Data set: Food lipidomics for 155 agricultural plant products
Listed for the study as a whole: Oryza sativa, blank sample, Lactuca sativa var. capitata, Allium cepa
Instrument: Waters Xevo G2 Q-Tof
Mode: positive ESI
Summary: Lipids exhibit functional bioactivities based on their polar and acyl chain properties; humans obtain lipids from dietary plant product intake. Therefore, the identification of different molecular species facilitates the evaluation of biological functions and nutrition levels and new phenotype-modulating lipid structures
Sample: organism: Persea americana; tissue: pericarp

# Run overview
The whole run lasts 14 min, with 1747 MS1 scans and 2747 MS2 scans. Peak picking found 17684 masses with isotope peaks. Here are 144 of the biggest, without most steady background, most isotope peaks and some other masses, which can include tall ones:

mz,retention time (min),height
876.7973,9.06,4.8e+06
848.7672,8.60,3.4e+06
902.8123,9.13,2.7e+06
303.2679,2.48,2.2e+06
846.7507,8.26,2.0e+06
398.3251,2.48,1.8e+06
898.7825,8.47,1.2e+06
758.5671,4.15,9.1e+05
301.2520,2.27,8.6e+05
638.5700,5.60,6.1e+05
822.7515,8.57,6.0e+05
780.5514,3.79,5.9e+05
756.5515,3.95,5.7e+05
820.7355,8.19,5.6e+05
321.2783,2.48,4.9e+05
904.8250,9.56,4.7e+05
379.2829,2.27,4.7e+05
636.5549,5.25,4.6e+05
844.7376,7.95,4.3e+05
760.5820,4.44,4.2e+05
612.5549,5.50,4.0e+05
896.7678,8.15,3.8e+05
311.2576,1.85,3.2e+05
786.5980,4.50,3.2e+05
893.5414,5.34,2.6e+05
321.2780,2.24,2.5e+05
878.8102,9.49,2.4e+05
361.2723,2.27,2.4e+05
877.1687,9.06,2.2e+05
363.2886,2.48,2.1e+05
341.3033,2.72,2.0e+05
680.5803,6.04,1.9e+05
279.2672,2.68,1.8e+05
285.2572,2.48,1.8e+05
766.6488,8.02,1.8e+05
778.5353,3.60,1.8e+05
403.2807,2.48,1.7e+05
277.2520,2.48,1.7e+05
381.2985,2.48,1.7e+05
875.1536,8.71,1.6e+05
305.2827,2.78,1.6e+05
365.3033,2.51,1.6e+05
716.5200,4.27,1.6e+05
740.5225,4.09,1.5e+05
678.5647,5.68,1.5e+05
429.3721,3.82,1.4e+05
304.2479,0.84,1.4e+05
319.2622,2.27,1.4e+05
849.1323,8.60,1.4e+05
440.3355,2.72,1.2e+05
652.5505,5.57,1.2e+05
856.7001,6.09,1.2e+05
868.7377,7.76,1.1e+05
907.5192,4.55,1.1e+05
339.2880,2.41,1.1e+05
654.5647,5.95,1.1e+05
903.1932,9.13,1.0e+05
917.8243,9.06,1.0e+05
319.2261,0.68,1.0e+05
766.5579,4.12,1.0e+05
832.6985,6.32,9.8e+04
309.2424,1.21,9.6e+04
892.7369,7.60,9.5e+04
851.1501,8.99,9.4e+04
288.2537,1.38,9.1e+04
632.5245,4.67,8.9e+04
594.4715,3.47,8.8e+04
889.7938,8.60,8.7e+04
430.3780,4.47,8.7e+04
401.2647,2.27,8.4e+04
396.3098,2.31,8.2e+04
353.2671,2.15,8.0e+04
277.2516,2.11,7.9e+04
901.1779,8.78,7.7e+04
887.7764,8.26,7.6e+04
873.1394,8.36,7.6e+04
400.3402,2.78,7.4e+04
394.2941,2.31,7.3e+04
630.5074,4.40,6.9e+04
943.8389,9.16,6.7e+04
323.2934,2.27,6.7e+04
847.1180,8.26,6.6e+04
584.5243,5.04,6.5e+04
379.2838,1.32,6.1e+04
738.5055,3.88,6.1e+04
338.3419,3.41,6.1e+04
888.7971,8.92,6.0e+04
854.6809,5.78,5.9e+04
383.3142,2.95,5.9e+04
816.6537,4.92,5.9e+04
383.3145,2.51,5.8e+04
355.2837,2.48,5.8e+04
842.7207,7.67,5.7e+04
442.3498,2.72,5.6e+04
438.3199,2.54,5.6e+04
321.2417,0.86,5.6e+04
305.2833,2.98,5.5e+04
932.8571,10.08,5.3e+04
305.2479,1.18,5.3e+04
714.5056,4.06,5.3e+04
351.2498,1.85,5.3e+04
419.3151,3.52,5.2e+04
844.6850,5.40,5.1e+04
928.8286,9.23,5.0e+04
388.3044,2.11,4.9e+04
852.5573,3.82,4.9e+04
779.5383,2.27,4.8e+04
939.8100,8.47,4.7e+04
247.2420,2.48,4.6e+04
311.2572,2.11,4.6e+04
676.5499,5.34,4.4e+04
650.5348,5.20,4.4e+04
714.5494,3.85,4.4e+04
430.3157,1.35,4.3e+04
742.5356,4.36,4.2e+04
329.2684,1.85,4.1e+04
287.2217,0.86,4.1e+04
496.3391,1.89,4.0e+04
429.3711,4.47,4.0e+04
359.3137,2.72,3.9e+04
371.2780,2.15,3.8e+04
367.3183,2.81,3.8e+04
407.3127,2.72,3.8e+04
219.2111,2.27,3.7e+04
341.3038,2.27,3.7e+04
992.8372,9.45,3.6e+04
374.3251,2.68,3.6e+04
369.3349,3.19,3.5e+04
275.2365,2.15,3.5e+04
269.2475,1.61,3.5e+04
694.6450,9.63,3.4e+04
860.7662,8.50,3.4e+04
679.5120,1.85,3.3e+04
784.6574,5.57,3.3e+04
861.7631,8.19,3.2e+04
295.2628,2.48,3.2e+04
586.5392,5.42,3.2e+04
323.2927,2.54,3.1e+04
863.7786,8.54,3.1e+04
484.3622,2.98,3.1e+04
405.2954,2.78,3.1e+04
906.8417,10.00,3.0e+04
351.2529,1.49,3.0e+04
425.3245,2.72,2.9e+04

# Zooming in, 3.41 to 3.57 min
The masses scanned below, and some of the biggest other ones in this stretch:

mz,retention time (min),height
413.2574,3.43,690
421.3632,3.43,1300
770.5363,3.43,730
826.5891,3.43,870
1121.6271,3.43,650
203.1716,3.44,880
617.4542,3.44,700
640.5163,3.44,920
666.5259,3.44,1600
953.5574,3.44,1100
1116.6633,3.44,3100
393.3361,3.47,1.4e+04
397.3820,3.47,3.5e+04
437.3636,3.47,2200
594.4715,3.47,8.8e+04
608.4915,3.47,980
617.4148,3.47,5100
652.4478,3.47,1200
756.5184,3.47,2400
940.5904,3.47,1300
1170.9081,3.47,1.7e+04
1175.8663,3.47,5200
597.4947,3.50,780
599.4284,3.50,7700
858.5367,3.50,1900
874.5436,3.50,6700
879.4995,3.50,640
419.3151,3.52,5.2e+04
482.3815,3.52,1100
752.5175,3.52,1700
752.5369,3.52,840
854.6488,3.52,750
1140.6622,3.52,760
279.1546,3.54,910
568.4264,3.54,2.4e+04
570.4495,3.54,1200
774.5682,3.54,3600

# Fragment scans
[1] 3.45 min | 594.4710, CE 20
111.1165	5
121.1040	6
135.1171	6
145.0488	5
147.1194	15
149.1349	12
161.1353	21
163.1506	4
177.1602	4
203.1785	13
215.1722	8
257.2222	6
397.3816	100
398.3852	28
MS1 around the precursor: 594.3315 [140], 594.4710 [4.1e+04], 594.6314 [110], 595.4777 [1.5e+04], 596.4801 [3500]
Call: Tentatively Daucosterol, CCC(CCC(C)C1CCC2C3CC=C4CC(OC5OC(CO)C(O)C(O)C5O)CCC4(C)C3CCC12C)C(C)C or a related isomer (C35H60O6, [M+NH4]+).
Fragment ions:
m/z 397.3816 C29H49+
m/z 203.1785 C15H23+
m/z 145.0488 C6H9O4+
m/z 135.1171 C10H15+
m/z 111.1165 C8H15+

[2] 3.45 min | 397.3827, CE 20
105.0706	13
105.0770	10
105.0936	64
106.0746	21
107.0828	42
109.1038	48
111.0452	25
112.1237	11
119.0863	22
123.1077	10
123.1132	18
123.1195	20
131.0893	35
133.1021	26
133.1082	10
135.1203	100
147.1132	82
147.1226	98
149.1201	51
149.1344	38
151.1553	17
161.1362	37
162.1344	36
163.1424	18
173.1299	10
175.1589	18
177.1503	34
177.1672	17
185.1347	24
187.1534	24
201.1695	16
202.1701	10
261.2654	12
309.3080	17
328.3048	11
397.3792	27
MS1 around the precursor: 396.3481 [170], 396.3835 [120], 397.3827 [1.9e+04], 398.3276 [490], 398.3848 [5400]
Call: Comes out with scan 1, which has this ion among its fragments, so it may be a piece formed before the scan. From this scan alone: Ion formula probably C29H49+. May be an in-source fragment. Much of the strong signal is not assigned to this ion.

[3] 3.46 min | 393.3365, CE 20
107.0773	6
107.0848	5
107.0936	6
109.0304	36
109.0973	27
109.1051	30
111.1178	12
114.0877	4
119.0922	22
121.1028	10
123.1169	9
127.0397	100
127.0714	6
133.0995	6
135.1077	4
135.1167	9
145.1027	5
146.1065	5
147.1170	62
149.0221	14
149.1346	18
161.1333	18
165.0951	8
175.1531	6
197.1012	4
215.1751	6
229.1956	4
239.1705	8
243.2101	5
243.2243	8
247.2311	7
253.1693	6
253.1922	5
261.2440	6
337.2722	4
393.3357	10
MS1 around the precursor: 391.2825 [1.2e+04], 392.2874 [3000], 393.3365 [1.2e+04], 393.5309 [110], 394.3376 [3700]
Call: Fragments with one fitting formula: 161.1333 C12H17+, 147.1170 C11H15+, 135.1167 C10H15+, 127.0397 C6H7O3+, 123.1169 C9H15+, 111.1178 C8H15+. No confident formula. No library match.

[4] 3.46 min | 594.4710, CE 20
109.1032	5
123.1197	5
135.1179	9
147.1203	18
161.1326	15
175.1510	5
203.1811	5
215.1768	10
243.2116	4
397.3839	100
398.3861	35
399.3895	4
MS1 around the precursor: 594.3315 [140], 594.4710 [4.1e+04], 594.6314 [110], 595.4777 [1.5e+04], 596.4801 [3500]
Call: Tentatively Daucosterol, CCC(CCC(C)C1CCC2C3CC=C4CC(OC5OC(CO)C(O)C(O)C5O)CCC4(C)C3CCC12C)C(C)C or a related isomer (C35H60O6, [M+NH4]+). This scan alone may not settle the call.
Fragment ions:
m/z 397.3839 C29H49+
m/z 243.2116 C18H27+
m/z 161.1326 C12H17+
Candidates for C35H60O6 [M+NH4]+, with the chance of each:
Daucosterol, CCC(CCC(C)C1CCC2C3CC=C4CC(OC5OC(CO)C(O)C(O)C5O)CCC4(C)C3CCC12C)C(C)C, p=0.06
CCC(CCC(C)C1CCC2C3CC=C4CC(OC5C(O)C(O)OC(CO)C5O)CCC4(C)C3CCC12C)C(C)C, p=0.03
CCC(CCC(C)C1CCC2C3CC=C4CC(OC5OC(O)C(O)C(O)C5CO)CCC4(C)C3CCC12C)C(C)C, p=0.03
something else, p=0.88

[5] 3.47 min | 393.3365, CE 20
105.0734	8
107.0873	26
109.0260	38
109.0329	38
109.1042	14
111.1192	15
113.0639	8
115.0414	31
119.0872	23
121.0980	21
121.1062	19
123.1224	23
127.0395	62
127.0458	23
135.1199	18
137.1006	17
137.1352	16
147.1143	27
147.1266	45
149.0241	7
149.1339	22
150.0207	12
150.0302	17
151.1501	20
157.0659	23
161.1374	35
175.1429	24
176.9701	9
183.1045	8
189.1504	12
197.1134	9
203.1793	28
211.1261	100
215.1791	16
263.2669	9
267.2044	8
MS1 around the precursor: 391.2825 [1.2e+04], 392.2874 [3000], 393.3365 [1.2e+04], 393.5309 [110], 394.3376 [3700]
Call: Fragments with one fitting formula: 127.0395 C6H7O3+. No confident formula. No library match.

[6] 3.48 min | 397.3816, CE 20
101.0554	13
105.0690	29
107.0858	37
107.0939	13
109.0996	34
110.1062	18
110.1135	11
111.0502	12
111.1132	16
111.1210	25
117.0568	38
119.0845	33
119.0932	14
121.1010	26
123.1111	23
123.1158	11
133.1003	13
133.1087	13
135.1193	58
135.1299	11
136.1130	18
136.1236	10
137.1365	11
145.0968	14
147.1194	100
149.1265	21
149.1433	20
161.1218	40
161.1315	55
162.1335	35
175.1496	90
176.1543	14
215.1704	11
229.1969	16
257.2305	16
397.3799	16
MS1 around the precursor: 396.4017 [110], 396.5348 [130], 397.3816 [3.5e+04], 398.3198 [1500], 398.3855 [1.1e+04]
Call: Comes out with scan 1, which has this ion among its fragments, so it may be a piece broken off in the ion source. From this scan alone: Ion formula C29H49+; adduct and structure open. May be an in-source fragment. Much of the strong signal is not assigned to this ion.

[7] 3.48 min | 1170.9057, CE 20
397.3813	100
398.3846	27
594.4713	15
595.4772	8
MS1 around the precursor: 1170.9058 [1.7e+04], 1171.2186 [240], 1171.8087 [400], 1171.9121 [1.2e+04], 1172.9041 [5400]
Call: Comes out with scan 1, and together they fit one molecule, C35H60O6, as [M+NH4]+ there and [2M+NH4]+ here. Tentatively Daucosterol, CCC(CCC(C)C1CCC2C3CC=C4CC(OC5OC(CO)C(O)C(O)C5O)CCC4(C)C3CCC12C)C(C)C or a related isomer (C35H60O6, [2M+NH4]+). This ion alone may not settle the call.
Fragment ions:
m/z 397.3813 C29H49+

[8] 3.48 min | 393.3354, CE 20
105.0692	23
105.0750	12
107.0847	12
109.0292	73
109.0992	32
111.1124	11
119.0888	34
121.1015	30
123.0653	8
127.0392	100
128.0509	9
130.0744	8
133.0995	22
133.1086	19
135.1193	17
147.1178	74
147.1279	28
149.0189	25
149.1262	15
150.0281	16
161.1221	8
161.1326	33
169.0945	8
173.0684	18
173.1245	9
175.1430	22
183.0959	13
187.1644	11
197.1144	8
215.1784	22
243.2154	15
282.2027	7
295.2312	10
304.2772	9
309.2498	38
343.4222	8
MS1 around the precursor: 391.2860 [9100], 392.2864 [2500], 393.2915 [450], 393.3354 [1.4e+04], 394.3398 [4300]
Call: Ion formula probably C25H45O3+.
Fragment ions:
m/z 215.1784 C16H23+
m/z 161.1326 C12H17+
m/z 147.1178 C11H15+
m/z 127.0392 C6H7O3+
m/z 121.1015 C9H13+
m/z 109.0292 C6H5O2+
m/z 107.0847 C8H11+
m/z 105.0692 C8H9+
Candidates for C25H44O3 [M+H]+, with the chance of each:
CCC1C(O)C2C3CCC(C(C)CCO)C3(C)CCC2C2(C)CCC(O)CC12, p=0.15
CC(C)OCC12CCC(C)(O)CC1CCC1C3CCC(C(C)O)C3(C)CCC12, p=0.07
CC(O)CCC(C)C1CCC2C3CC(O)C4CC(O)CCC4(C)C3CCC12C, p=0.06
CCOCC1(O)CCC2(CC)C(CCC3C4CCC(C(C)O)C4(C)CCC32)C1, p=0.04
something else, p=0.68

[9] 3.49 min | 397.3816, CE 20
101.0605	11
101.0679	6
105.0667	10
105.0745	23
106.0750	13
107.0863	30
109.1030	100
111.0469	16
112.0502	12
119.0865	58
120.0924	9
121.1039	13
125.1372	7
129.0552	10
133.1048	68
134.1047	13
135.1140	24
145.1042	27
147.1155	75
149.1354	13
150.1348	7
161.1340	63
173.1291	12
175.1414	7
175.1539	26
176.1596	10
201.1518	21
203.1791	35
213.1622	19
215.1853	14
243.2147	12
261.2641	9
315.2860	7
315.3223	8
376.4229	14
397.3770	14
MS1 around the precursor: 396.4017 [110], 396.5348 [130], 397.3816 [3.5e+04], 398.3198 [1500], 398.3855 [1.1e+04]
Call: Appears at about the same time as scan 1, whose fragments include this mass, so it may be a piece formed before the scan. Without that clue: Ion formula C29H49+; adduct and structure open. May be an in-source fragment. Much of the strong signal is not assigned to this ion.

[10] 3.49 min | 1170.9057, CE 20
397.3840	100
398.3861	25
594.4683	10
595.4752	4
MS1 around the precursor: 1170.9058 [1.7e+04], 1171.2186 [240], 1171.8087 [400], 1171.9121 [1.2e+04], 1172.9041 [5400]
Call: Comes out with scan 1, and the two masses fit one molecule, C35H60O6, as [M+NH4]+ there and [2M+NH4]+ here. Tentatively Daucosterol, CCC(CCC(C)C1CCC2C3CC=C4CC(OC5OC(CO)C(O)C(O)C5O)CCC4(C)C3CCC12C)C(C)C or a related isomer (C35H60O6, [2M+NH4]+). Likely class: Steroids and steroid derivatives. This ion alone may not settle the call.
Fragment ions:
m/z 397.3840 C29H49+

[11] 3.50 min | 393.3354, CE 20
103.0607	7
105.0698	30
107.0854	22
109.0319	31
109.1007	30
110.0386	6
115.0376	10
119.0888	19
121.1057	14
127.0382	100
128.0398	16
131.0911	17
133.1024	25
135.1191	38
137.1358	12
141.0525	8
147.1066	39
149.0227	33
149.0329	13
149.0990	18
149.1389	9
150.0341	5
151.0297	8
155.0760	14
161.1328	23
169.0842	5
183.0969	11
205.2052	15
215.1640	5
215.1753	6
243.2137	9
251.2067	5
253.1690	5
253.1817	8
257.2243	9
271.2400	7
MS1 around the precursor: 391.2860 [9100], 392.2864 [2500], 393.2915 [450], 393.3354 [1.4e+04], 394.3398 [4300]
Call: Ion formula probably C25H45O3+.

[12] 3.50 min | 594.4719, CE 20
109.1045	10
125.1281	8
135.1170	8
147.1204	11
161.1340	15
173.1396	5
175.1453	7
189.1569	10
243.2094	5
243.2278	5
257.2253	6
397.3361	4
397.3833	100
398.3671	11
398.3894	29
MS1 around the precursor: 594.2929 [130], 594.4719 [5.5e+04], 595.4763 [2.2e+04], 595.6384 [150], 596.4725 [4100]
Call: Tentatively Daucosterol, CCC(CCC(C)C1CCC2C3CC=C4CC(OC5OC(CO)C(O)C(O)C5O)CCC4(C)C3CCC12C)C(C)C or a related isomer (C35H60O6, [M+NH4]+).
Fragment ions:
m/z 397.3833 C29H49+
m/z 257.2253 C19H29+
m/z 243.2094 C18H27+
m/z 135.1170 C10H15+
Candidates for C35H60O6 [M+NH4]+, with the chance of each:
Daucosterol, CCC(CCC(C)C1CCC2C3CC=C4CC(OC5OC(CO)C(O)C(O)C5O)CCC4(C)C3CCC12C)C(C)C, p=0.07
CCC(CCC(C)C1CCC2C3CC=C4CC(OC5C(O)C(O)OC(CO)C5O)CCC4(C)C3CCC12C)C(C)C, p=0.03
CCC(CCC(C)C1CCC2C3CC=C4CC(OC5OC(O)C(O)C(O)C5CO)CCC4(C)C3CCC12C)C(C)C, p=0.03
something else, p=0.87

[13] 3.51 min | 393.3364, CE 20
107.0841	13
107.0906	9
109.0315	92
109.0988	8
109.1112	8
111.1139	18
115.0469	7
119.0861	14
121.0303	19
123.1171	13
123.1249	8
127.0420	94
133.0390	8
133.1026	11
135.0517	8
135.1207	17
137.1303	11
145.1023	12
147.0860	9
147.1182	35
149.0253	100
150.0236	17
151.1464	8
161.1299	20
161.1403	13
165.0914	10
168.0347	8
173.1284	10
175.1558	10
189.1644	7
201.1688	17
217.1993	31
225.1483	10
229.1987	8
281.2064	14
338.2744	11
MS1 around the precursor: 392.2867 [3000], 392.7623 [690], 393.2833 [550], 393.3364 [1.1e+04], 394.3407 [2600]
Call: Fragments with one fitting formula: 161.1403 C6H17N4O+, 123.1171 C9H15+, 119.0861 C9H11+. No confident formula. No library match.

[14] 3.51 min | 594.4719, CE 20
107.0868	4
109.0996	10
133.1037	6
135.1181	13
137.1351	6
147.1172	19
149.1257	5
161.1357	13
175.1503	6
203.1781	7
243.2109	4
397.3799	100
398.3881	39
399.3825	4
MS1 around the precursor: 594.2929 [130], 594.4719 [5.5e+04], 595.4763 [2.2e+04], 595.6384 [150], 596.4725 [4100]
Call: Ion formula C35H64NO6+; adduct and structure open. This scan alone may not settle the call.

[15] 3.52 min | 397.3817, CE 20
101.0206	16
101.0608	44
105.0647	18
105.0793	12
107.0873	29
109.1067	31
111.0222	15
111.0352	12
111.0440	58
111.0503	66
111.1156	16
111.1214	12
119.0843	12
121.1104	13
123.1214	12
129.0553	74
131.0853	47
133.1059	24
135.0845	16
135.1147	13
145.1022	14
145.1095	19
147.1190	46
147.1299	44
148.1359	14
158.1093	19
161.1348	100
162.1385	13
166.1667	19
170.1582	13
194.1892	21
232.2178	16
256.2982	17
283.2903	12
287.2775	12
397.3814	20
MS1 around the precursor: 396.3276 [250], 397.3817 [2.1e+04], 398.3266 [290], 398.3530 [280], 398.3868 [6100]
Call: Comes out with scan 1, whose fragments include this mass, so it may be a piece broken off in the ion source. From this scan alone: Ion formula C29H49+; adduct and structure open. May be an in-source fragment. Much of the strong signal is not assigned to this ion.

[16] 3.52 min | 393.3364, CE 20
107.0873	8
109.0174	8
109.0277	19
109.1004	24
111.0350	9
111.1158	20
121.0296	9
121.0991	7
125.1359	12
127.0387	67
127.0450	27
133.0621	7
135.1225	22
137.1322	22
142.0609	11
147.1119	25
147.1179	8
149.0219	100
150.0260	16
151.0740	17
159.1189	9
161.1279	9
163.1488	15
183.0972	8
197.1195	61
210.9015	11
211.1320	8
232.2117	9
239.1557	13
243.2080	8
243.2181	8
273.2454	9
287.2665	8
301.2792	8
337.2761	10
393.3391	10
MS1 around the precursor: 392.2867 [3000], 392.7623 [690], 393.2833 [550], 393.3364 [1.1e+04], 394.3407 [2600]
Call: Fragments with one fitting formula: 163.1488 C12H19+, 147.1119 C6H15N2O2+, 137.1322 C10H17+, 109.1004 C8H13+. No confident formula. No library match.

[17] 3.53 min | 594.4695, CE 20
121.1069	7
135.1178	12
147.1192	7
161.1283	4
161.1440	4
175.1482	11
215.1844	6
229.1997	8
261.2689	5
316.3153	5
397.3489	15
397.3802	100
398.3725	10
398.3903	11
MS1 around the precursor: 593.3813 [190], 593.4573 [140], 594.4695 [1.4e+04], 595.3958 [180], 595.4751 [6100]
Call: Ion formula C35H64NO6+; adduct and structure open. This scan alone may not settle the call.

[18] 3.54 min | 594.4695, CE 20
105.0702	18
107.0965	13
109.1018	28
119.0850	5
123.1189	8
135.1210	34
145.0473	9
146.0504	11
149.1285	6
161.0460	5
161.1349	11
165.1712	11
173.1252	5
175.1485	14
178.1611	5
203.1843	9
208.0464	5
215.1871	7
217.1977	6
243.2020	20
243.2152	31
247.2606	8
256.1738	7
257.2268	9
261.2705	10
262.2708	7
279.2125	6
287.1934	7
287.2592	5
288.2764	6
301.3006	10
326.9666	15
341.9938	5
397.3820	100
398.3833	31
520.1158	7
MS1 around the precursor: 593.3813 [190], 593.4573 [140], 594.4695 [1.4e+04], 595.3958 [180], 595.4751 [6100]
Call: Tentatively Daucosterol, CCC(CCC(C)C1CCC2C3CC=C4CC(OC5OC(CO)C(O)C(O)C5O)CCC4(C)C3CCC12C)C(C)C or a related isomer (C35H60O6, [M+NH4]+).

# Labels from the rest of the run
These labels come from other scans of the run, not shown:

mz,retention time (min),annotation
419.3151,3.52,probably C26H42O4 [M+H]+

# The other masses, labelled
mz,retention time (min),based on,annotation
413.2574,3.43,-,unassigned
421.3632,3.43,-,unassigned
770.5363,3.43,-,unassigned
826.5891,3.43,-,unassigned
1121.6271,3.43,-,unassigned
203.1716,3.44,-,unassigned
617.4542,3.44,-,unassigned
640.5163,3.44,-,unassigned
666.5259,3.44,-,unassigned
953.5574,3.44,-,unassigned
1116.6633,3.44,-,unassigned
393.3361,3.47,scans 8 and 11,tentatively C25H45O3+
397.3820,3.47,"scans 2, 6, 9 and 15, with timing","C29H49+, probably an in-source fragment of the molecule that gives 594.4715 (tentatively Daucosterol or an isomer)"
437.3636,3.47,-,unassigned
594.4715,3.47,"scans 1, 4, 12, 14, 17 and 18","tentatively Daucosterol or an isomer, C35H60O6 [M+NH4]+"
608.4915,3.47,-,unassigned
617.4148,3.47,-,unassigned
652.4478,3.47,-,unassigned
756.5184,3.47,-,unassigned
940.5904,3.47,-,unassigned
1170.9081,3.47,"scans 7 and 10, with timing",probably [2M+NH4]+ of the molecule that gives 594.4715 (tentatively Daucosterol or an isomer)
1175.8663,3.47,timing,probably [2M+Na]+ of the molecule that gives 594.4715 (tentatively Daucosterol or an isomer)
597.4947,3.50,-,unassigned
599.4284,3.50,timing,probably [M+Na]+ of the molecule that gives 594.4715 (tentatively Daucosterol or an isomer)
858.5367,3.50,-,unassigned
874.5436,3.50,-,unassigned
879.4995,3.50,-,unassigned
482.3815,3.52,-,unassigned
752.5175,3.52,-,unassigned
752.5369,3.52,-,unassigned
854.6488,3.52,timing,probably [2M+NH4]+ of the molecule that gives 419.3151 (C26H42O4)
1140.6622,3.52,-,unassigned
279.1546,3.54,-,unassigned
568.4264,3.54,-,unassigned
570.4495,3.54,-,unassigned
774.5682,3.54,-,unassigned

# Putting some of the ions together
- At 3.47 min, 5 masses probably come from one molecule, tentatively Daucosterol or an isomer (C35H60O6): 594.4715 [M+NH4]+, 599.4284 [M+Na]+, 1175.8663 [2M+Na]+, 1170.9081 [2M+NH4]+ and 397.3820 fragment.
- At 3.52 min, 2 masses probably come from one molecule, C26H42O4: 419.3151 [M+H]+ and 854.6488 [2M+NH4]+.